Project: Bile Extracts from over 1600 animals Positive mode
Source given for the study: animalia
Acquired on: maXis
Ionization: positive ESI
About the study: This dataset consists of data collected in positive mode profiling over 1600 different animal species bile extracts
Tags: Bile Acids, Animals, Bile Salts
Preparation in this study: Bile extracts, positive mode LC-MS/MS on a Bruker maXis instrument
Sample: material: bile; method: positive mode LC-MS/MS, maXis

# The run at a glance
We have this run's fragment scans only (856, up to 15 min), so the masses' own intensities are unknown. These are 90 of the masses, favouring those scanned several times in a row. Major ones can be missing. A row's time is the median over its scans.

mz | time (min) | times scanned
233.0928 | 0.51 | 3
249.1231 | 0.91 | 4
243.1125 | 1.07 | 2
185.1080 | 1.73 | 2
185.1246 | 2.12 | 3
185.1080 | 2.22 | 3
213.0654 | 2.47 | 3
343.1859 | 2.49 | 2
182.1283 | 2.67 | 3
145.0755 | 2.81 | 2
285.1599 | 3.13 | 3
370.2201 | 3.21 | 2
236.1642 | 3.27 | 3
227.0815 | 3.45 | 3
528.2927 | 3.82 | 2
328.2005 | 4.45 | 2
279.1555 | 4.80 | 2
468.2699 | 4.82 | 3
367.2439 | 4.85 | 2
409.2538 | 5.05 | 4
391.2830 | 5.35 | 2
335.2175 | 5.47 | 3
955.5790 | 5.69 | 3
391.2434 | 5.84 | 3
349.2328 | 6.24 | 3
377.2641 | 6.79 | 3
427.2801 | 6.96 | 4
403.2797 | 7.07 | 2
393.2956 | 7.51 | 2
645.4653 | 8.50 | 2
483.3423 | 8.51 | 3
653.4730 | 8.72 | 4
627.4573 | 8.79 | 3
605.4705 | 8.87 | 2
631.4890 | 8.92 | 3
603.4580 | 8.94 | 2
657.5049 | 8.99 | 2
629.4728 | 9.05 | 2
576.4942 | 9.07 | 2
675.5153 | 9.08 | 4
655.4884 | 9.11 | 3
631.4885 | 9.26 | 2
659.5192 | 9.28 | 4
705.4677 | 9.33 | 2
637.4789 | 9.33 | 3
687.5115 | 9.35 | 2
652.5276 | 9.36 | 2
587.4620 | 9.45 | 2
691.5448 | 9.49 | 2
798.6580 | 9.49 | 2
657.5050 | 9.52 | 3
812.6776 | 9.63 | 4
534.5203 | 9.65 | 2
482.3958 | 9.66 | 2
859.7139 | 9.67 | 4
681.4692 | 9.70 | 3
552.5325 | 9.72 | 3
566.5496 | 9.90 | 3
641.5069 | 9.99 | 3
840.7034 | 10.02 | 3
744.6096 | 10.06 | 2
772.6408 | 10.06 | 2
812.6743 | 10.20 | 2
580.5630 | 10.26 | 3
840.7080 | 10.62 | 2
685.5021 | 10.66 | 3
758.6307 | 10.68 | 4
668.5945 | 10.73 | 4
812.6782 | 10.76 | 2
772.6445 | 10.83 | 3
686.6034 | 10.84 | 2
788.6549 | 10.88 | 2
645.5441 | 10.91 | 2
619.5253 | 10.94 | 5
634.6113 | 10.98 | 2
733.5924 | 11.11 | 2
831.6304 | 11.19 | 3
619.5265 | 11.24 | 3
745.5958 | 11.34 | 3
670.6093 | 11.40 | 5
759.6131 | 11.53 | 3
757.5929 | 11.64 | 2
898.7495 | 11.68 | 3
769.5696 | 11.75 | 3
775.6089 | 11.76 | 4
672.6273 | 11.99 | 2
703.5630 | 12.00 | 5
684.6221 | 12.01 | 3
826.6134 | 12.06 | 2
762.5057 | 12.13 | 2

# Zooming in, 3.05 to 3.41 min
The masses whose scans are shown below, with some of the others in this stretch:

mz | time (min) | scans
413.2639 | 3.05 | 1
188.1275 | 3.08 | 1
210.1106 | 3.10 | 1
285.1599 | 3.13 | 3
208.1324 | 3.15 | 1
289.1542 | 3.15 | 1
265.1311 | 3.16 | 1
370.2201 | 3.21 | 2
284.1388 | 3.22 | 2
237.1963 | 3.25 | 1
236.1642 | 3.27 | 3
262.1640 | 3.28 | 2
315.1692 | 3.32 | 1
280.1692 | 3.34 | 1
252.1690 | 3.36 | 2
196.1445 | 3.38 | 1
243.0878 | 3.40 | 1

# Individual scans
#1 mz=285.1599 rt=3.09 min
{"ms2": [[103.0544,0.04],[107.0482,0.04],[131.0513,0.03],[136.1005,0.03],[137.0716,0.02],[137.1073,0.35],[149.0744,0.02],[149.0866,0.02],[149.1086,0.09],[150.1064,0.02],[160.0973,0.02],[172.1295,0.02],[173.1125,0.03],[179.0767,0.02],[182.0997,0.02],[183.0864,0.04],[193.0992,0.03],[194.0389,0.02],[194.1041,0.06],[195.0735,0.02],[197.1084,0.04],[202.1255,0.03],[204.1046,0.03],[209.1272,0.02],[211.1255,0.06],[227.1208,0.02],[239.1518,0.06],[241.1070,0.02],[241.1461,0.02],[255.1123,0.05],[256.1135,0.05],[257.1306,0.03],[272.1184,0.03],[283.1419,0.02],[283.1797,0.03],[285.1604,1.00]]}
Likely formula C17H20N2O2 ([M+H]+, ion C17H21N2O2+). Estimated probability 0.84.
Structure candidates for C17H20N2O2 [M+H]+, most likely first:
tropicamide, CCN(Cc1ccncc1)C(=O)C(CO)c1ccccc1: 0.26
something else: 0.74
Annotated peaks:
103.0544 C8H7+
107.0482 C7H7O+
137.0716 C7H9N2O+
137.1073 C8H13N2+
149.1086 C9H13N2+
193.0992 C15H13+ loss of C2H8N2O2
197.1084 C13H13N2+ loss of C4H8O2
209.1272 C11H17N2O2+ loss of C6H4
239.1518 C16H19N2+ loss of CH2O2
255.1123 C15H15N2O2+ loss of C2H6
257.1306 C15H17N2O2+ loss of C2H4
285.1604 C17H21N2O2+ precursor

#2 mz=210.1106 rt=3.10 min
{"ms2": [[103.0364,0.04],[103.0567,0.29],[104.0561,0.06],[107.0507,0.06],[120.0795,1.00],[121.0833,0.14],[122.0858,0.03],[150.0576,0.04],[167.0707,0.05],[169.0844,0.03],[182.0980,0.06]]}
Ion formula probably C11H16NO3+. This ion alone may not settle the call. Estimated probability 0.70.
Annotated peaks:
107.0507 C7H7O+
120.0795 C8H10N+ loss of C3H6O3
167.0707 C9H11O3+ loss of C2H5N

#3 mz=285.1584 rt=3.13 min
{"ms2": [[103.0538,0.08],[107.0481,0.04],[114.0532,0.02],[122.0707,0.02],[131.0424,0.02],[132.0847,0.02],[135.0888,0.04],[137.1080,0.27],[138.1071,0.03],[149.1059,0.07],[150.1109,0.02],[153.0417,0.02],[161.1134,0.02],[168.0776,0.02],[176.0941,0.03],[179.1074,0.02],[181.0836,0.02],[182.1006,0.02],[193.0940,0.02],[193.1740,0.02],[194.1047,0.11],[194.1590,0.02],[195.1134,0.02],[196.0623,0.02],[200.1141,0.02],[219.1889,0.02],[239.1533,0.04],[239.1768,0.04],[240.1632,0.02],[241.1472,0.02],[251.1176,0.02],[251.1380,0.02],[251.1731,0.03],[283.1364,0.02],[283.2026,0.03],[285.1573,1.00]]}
Ion formula probably C17H21N2O2+. Estimated probability 0.66.
Structure candidates for C17H20N2O2 [M+H]+, most likely first:
tropicamide, CCN(Cc1ccncc1)C(=O)C(CO)c1ccccc1: 0.10
something else: 0.90
Annotated peaks:
103.0538 C8H7+
107.0481 C7H7O+
114.0532 C5H8NO2+
137.1080 C8H13N2+
149.1059 C9H13N2+
179.1074 C11H15O2+
195.1134 C10H15N2O2+ loss of C7H6
239.1533 C16H19N2+ loss of CH2O2
251.1176 C16H15N2O+
285.1573 C17H21N2O2+ precursor

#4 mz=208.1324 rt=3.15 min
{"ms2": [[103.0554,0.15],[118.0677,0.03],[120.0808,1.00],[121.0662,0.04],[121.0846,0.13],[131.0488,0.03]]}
Ion formula C12H18NO2+; adduct and structure open. Estimated probability 1.00.
Annotated peaks:
103.0554 C8H7+
120.0808 C8H10N+ loss of C4H8O2
121.0662 C8H9O+ loss of C4H9NO

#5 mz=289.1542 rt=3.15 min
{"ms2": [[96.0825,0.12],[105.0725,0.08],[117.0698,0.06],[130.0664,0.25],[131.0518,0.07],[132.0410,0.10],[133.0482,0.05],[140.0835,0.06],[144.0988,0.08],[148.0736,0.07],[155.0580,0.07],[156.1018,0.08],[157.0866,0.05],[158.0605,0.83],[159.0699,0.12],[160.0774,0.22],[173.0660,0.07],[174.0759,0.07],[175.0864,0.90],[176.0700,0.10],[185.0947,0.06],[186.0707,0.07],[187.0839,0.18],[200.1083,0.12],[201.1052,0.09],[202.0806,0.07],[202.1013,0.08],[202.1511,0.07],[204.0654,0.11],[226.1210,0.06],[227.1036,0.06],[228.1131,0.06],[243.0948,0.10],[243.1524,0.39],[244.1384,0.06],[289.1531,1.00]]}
Ion formula probably C16H21N2O3+. Estimated probability 0.68.
Annotated peaks:
117.0698 C9H9+
130.0664 C9H8N+
148.0736 C9H10NO+
156.1018 C8H14NO2+
157.0866 C8H13O3+
158.0605 C10H8NO+
175.0864 C10H11N2O+
176.0700 C10H10NO2+
185.0947 C13H13O+
187.0839 C11H11N2O+
200.1083 C13H14NO+ loss of C3H7NO2
204.0654 C11H10NO3+ loss of C5H11N
226.1210 C15H16NO+ loss of CH5NO2
227.1036 C15H15O2+ loss of CH6N2O
289.1531 C16H21N2O3+ precursor

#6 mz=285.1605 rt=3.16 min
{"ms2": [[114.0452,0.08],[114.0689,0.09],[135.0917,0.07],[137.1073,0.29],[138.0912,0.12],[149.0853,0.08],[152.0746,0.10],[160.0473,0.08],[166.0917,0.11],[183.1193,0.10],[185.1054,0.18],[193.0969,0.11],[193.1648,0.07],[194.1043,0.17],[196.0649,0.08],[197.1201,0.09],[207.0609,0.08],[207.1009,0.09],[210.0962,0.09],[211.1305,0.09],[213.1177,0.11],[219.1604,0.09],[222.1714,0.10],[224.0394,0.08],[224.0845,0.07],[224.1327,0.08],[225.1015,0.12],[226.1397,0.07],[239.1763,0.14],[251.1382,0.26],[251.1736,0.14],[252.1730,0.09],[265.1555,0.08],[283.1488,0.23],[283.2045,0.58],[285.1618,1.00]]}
Ion formula probably C17H21N2O2+. This scan alone may not settle the call.

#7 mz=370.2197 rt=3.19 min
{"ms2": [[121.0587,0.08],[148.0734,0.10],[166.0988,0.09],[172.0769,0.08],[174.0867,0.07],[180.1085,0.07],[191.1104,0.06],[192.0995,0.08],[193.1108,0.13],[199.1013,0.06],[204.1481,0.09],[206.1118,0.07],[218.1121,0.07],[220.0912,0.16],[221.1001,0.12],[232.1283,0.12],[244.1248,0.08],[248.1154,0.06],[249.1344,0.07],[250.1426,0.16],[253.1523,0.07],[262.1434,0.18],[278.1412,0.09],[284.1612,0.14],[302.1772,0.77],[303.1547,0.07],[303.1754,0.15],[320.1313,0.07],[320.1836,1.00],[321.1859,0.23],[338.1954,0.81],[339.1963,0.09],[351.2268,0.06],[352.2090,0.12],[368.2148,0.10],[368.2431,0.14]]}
Precursor loses H2O to 352.2090, CH4O to 338.1954. Ranked ion formulas (unconfirmed): C19H32NO6+, score 0.48. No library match.

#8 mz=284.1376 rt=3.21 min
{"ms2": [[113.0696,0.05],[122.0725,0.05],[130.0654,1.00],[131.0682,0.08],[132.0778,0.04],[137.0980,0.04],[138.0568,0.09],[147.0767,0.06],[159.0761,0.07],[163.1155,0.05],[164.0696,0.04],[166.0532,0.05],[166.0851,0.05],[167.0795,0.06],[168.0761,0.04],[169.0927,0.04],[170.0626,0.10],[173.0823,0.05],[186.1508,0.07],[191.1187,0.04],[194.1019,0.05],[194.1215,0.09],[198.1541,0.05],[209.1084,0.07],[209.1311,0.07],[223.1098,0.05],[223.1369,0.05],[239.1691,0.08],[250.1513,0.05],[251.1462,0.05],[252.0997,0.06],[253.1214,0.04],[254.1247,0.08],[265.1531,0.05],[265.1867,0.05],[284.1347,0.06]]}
Likely formula C16H17N3O2 ([M+H]+, ion C16H18N3O2+). Estimated probability 0.84.
Structure candidates for C16H17N3O2 [M+H]+, most likely first:
cyclo(L-Trp-L-Pro), O=C1NC(Cc2c[nH]c3ccccc23)C(=O)N2CCCC12: 0.39
something else: 0.61
Annotated peaks:
113.0696 C5H9N2O+
130.0654 C9H8N+
132.0778 C4H10N3O2+
164.0696 C9H10NO2+
166.0851 C9H12NO2+
167.0795 C8H11N2O2+
168.0761 C7H10N3O2+
191.1187 C11H15N2O+ loss of C5H3NO
209.1084 C14H13N2+ loss of C2H5NO2

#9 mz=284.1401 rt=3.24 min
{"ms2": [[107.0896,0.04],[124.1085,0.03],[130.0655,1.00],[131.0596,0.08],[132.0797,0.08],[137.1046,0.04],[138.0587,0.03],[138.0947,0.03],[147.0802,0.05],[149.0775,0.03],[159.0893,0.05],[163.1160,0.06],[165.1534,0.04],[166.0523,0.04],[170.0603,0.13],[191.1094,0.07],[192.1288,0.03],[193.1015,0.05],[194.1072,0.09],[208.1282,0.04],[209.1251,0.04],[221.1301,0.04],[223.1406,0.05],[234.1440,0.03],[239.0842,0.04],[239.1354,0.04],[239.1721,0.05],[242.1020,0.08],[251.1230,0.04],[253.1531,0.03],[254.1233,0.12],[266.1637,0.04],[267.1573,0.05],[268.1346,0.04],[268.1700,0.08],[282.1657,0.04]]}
Tentatively cyclo(L-Trp-L-Pro), O=C1NC(Cc2c[nH]c3ccccc23)C(=O)N2CCCC12 or a related isomer (C16H17N3O2, [M+H]+). Estimated probability 0.56.
Structure candidates for C16H17N3O2 [M+H]+, most likely first:
cyclo(L-Trp-L-Pro), O=C1NC(Cc2c[nH]c3ccccc23)C(=O)N2CCCC12: 0.36
O=C1NC(Cc2cc3ccccc3[nH]2)C(=O)N2CCCC12: 0.03
something else: 0.61
Annotated peaks:
130.0655 C9H8N+
131.0596 C8H7N2+
132.0797 C9H10N+
147.0802 C10H11O+
170.0603 C11H8NO+
193.1015 C15H13+ loss of CH5N3O2

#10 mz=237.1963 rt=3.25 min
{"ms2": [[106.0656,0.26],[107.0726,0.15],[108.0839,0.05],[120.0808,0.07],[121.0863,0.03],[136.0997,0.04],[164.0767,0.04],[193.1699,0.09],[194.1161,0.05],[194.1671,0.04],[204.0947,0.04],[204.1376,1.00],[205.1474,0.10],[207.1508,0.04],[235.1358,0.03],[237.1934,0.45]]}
Ranked ion formulas (unconfirmed): C14H25N2O+, score 0.16. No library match.

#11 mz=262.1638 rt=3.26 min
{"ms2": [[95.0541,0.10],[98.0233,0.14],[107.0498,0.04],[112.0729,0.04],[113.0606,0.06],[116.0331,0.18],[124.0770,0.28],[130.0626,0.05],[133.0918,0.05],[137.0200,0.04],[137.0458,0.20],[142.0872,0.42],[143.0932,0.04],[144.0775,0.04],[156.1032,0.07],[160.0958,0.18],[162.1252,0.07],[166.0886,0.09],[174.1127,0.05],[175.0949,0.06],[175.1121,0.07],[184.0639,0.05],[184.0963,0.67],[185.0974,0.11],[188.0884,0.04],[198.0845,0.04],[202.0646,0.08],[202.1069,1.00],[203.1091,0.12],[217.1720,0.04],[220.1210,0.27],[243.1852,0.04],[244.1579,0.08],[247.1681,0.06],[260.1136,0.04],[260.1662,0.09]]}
Likely formula C12H23NO5 ([M+H]+, ion C12H24NO5+). Estimated probability 0.94.
Structure candidates for C12H23NO5 [M+H]+, most likely first:
CC(C)OC(=O)CCNC(=O)C(O)C(C)(C)CO: 0.50
CCCOC(=O)CCNC(=O)C(O)C(C)(C)CO: 0.20
something else: 0.30
Annotated peaks:
98.0233 C4H4NO2+
107.0498 C7H7O+
113.0606 C6H9O2+
116.0331 C4H6NO3+
124.0770 C7H10NO+
137.0458 C4H9O5+
142.0872 C7H12NO2+
156.1032 C8H14NO2+
160.0958 C7H14NO3+
174.1127 C8H16NO3+ loss of C4H8O2
175.0949 C8H15O4+ loss of C4H9NO
184.0963 C9H14NO3+
202.1069 C9H16NO4+ loss of C3H8O

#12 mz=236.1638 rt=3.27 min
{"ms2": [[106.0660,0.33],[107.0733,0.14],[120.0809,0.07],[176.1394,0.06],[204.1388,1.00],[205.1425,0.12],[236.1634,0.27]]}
Likely formula C14H21NO2 ([M+H]+, ion C14H22NO2+). Estimated probability 0.91.
Annotated peaks:
106.0660 C7H8N+
120.0809 C8H10N+
204.1388 C13H18NO+ loss of CH4O
236.1634 C14H22NO2+ precursor

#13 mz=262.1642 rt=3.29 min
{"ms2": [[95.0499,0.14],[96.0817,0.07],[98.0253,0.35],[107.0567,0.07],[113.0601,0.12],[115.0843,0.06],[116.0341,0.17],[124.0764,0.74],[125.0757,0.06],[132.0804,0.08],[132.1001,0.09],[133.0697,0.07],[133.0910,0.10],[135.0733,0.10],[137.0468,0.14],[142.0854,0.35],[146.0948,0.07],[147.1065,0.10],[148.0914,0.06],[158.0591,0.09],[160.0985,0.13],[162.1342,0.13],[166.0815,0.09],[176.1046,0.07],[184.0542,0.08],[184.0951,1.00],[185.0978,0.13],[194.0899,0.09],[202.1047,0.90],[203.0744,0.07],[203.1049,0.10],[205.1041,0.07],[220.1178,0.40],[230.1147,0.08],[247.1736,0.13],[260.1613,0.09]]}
Likely formula C12H23NO5 ([M+H]+, ion C12H24NO5+). Estimated probability 0.94.
Structure candidates for C12H23NO5 [M+H]+, most likely first:
CC(C)OC(=O)CCNC(=O)C(O)C(C)(C)CO: 0.50
CCCOC(=O)CCNC(=O)C(O)C(C)(C)CO: 0.20
something else: 0.30
Annotated peaks:
95.0499 C6H7O+
96.0817 C6H10N+
98.0253 C4H4NO2+
113.0601 C6H9O2+
116.0341 C4H6NO3+
124.0764 C7H10NO+
132.0804 C9H10N+
132.1001 C6H14NO2+
142.0854 C7H12NO2+
146.0948 C10H12N+
184.0951 C9H14NO3+
202.1047 C9H16NO4+ loss of C3H8O
220.1178 C9H18NO5+ loss of C3H6

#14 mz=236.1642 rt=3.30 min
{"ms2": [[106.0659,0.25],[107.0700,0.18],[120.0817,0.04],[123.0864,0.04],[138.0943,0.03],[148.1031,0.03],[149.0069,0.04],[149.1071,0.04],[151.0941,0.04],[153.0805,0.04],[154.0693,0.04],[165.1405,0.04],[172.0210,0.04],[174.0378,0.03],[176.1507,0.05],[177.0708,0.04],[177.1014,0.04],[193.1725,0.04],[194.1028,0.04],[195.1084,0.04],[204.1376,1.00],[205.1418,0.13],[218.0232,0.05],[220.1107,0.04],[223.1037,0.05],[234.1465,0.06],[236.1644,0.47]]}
Ion formula probably C14H22NO2+. Estimated probability 0.77.
Annotated peaks:
106.0659 C7H8N+
120.0817 C8H10N+
204.1376 C13H18NO+ loss of CH4O
236.1644 C14H22NO2+ precursor

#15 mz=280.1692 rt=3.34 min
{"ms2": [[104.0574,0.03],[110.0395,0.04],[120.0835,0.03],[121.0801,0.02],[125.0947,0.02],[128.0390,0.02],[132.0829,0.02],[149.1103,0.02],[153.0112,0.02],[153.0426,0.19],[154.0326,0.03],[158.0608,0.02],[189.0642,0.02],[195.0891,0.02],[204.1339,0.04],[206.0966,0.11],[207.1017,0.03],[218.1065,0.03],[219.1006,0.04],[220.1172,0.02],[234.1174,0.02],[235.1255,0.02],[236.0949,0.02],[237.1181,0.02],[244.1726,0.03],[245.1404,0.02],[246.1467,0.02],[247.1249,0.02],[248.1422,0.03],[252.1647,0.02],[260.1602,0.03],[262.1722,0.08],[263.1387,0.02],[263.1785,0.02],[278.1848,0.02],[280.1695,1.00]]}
Precursor loses HF to 260.1602, CH4O to 248.1422. No formula scored well. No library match.

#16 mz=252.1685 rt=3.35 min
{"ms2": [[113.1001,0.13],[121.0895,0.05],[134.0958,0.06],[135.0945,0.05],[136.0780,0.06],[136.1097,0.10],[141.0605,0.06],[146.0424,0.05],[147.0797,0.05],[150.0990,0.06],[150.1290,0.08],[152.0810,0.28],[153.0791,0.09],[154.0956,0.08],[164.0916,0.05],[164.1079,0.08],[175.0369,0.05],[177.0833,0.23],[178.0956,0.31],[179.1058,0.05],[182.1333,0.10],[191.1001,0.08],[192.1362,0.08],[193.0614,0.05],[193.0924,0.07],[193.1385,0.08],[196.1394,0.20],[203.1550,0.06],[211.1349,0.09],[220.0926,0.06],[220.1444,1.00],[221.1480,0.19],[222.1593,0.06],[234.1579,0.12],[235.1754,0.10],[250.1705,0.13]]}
Likely formula C13H21N3O2 ([M+H]+, ion C13H22N3O2+). This scan alone may not settle the call. Estimated probability 0.78.
Annotated peaks:
134.0958 C9H12N+
147.0797 C10H11O+
150.1290 C10H16N+
152.0810 C7H10N3O+
154.0956 C7H12N3O+ loss of C6H10O
164.1079 C10H14NO+ loss of C3H8N2O
178.0956 C9H12N3O+ loss of C4H10O
179.1058 C11H15O2+ loss of C2H7N3
192.1362 C12H18NO+ loss of CH4N2O
220.1444 C12H18N3O+ loss of CH4O
222.1593 C12H20N3O+ loss of CH2O
234.1579 C13H20N3O+ loss of H2O

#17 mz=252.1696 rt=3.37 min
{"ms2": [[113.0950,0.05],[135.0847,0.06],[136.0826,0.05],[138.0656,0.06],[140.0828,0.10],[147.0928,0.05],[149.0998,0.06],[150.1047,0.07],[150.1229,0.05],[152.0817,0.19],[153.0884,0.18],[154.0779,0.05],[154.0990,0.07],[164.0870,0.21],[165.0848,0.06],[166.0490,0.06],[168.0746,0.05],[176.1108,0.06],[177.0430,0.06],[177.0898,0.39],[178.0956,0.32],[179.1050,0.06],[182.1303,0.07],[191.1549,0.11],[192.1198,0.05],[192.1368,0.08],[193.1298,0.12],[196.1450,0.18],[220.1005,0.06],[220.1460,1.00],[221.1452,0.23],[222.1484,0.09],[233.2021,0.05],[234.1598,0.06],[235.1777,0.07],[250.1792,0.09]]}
Likely formula C13H21N3O2 ([M+H]+, ion C13H22N3O2+). Estimated probability 0.78.
Annotated peaks:
113.0950 C7H13O+
138.0656 C6H8N3O+
147.0928 C9H11N2+
150.1229 C5H16N3O2+
152.0817 C7H10N3O+
168.0746 C7H10N3O2+ loss of C6H12
177.0898 C11H13O2+ loss of C2H9N3
178.0956 C9H12N3O+ loss of C4H10O
179.1050 C11H15O2+ loss of C2H7N3
191.1549 C12H19N2+ loss of CH3NO2
192.1368 C12H18NO+ loss of CH4N2O
196.1450 C10H18N3O+ loss of C3H4O
220.1460 C12H18N3O+ loss of CH4O
234.1598 C13H20N3O+ loss of H2O

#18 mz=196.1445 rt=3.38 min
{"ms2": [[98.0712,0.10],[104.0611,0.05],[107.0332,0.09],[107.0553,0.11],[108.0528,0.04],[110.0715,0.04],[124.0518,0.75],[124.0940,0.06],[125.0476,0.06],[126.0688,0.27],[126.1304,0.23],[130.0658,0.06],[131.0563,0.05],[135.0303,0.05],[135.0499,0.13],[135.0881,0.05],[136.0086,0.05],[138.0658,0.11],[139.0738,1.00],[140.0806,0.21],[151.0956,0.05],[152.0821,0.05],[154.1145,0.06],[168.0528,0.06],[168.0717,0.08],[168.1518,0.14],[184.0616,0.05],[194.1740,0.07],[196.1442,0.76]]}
Likely formula C10H17N3O ([M+H]+, ion C10H18N3O+). This scan alone may not settle the call. Estimated probability 0.87.
Structure candidates for C10H17N3O [M+H]+, most likely first:
CCCCCC=C1C(=O)NC(=N)N1C (in silico): 0.14
4-[[methyl(pentyl)amino]methylidene]-1H-imidazol-5-one, CCCCCN(C)C=C1N=CNC1=O: 0.05
2-amino-4-methyl-5-(3-methylbutyl)-1H-pyrimidin-6-one, Cc1nc(N)[nH]c(=O)c1CCC(C)C: 0.03
something else: 0.78
Annotated peaks:
98.0712 C4H8N3+ loss of C6H10O
110.0715 C5H8N3+ loss of C5H10O
124.0518 C5H6N3O+ loss of C5H12
138.0658 C6H8N3O+ loss of C4H10
140.0806 C6H10N3O+ loss of C4H8
152.0821 C7H10N3O+ loss of C3H8
196.1442 C10H18N3O+ precursor

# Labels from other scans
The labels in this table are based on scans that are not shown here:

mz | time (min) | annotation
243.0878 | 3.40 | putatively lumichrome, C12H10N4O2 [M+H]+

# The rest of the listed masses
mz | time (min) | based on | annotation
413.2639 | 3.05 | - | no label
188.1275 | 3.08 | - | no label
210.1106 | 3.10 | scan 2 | tentatively C11H16NO3+
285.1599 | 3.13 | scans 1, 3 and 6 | probably C17H20N2O2 [M+H]+
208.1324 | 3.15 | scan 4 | C12H18NO2+
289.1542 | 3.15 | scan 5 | tentatively C16H21N2O3+
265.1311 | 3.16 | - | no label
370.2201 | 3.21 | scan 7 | no label
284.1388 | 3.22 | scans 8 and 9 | tentatively cyclo(L-Trp-L-Pro) or an isomer, C16H17N3O2 [M+H]+
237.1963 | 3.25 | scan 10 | no label
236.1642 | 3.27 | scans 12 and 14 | probably C14H21NO2 [M+H]+
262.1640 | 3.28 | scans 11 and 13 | probably C12H23NO5 [M+H]+
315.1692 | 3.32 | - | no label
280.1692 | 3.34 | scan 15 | no label
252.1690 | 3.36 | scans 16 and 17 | probably C13H21N3O2 [M+H]+
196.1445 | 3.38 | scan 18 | probably C10H17N3O [M+H]+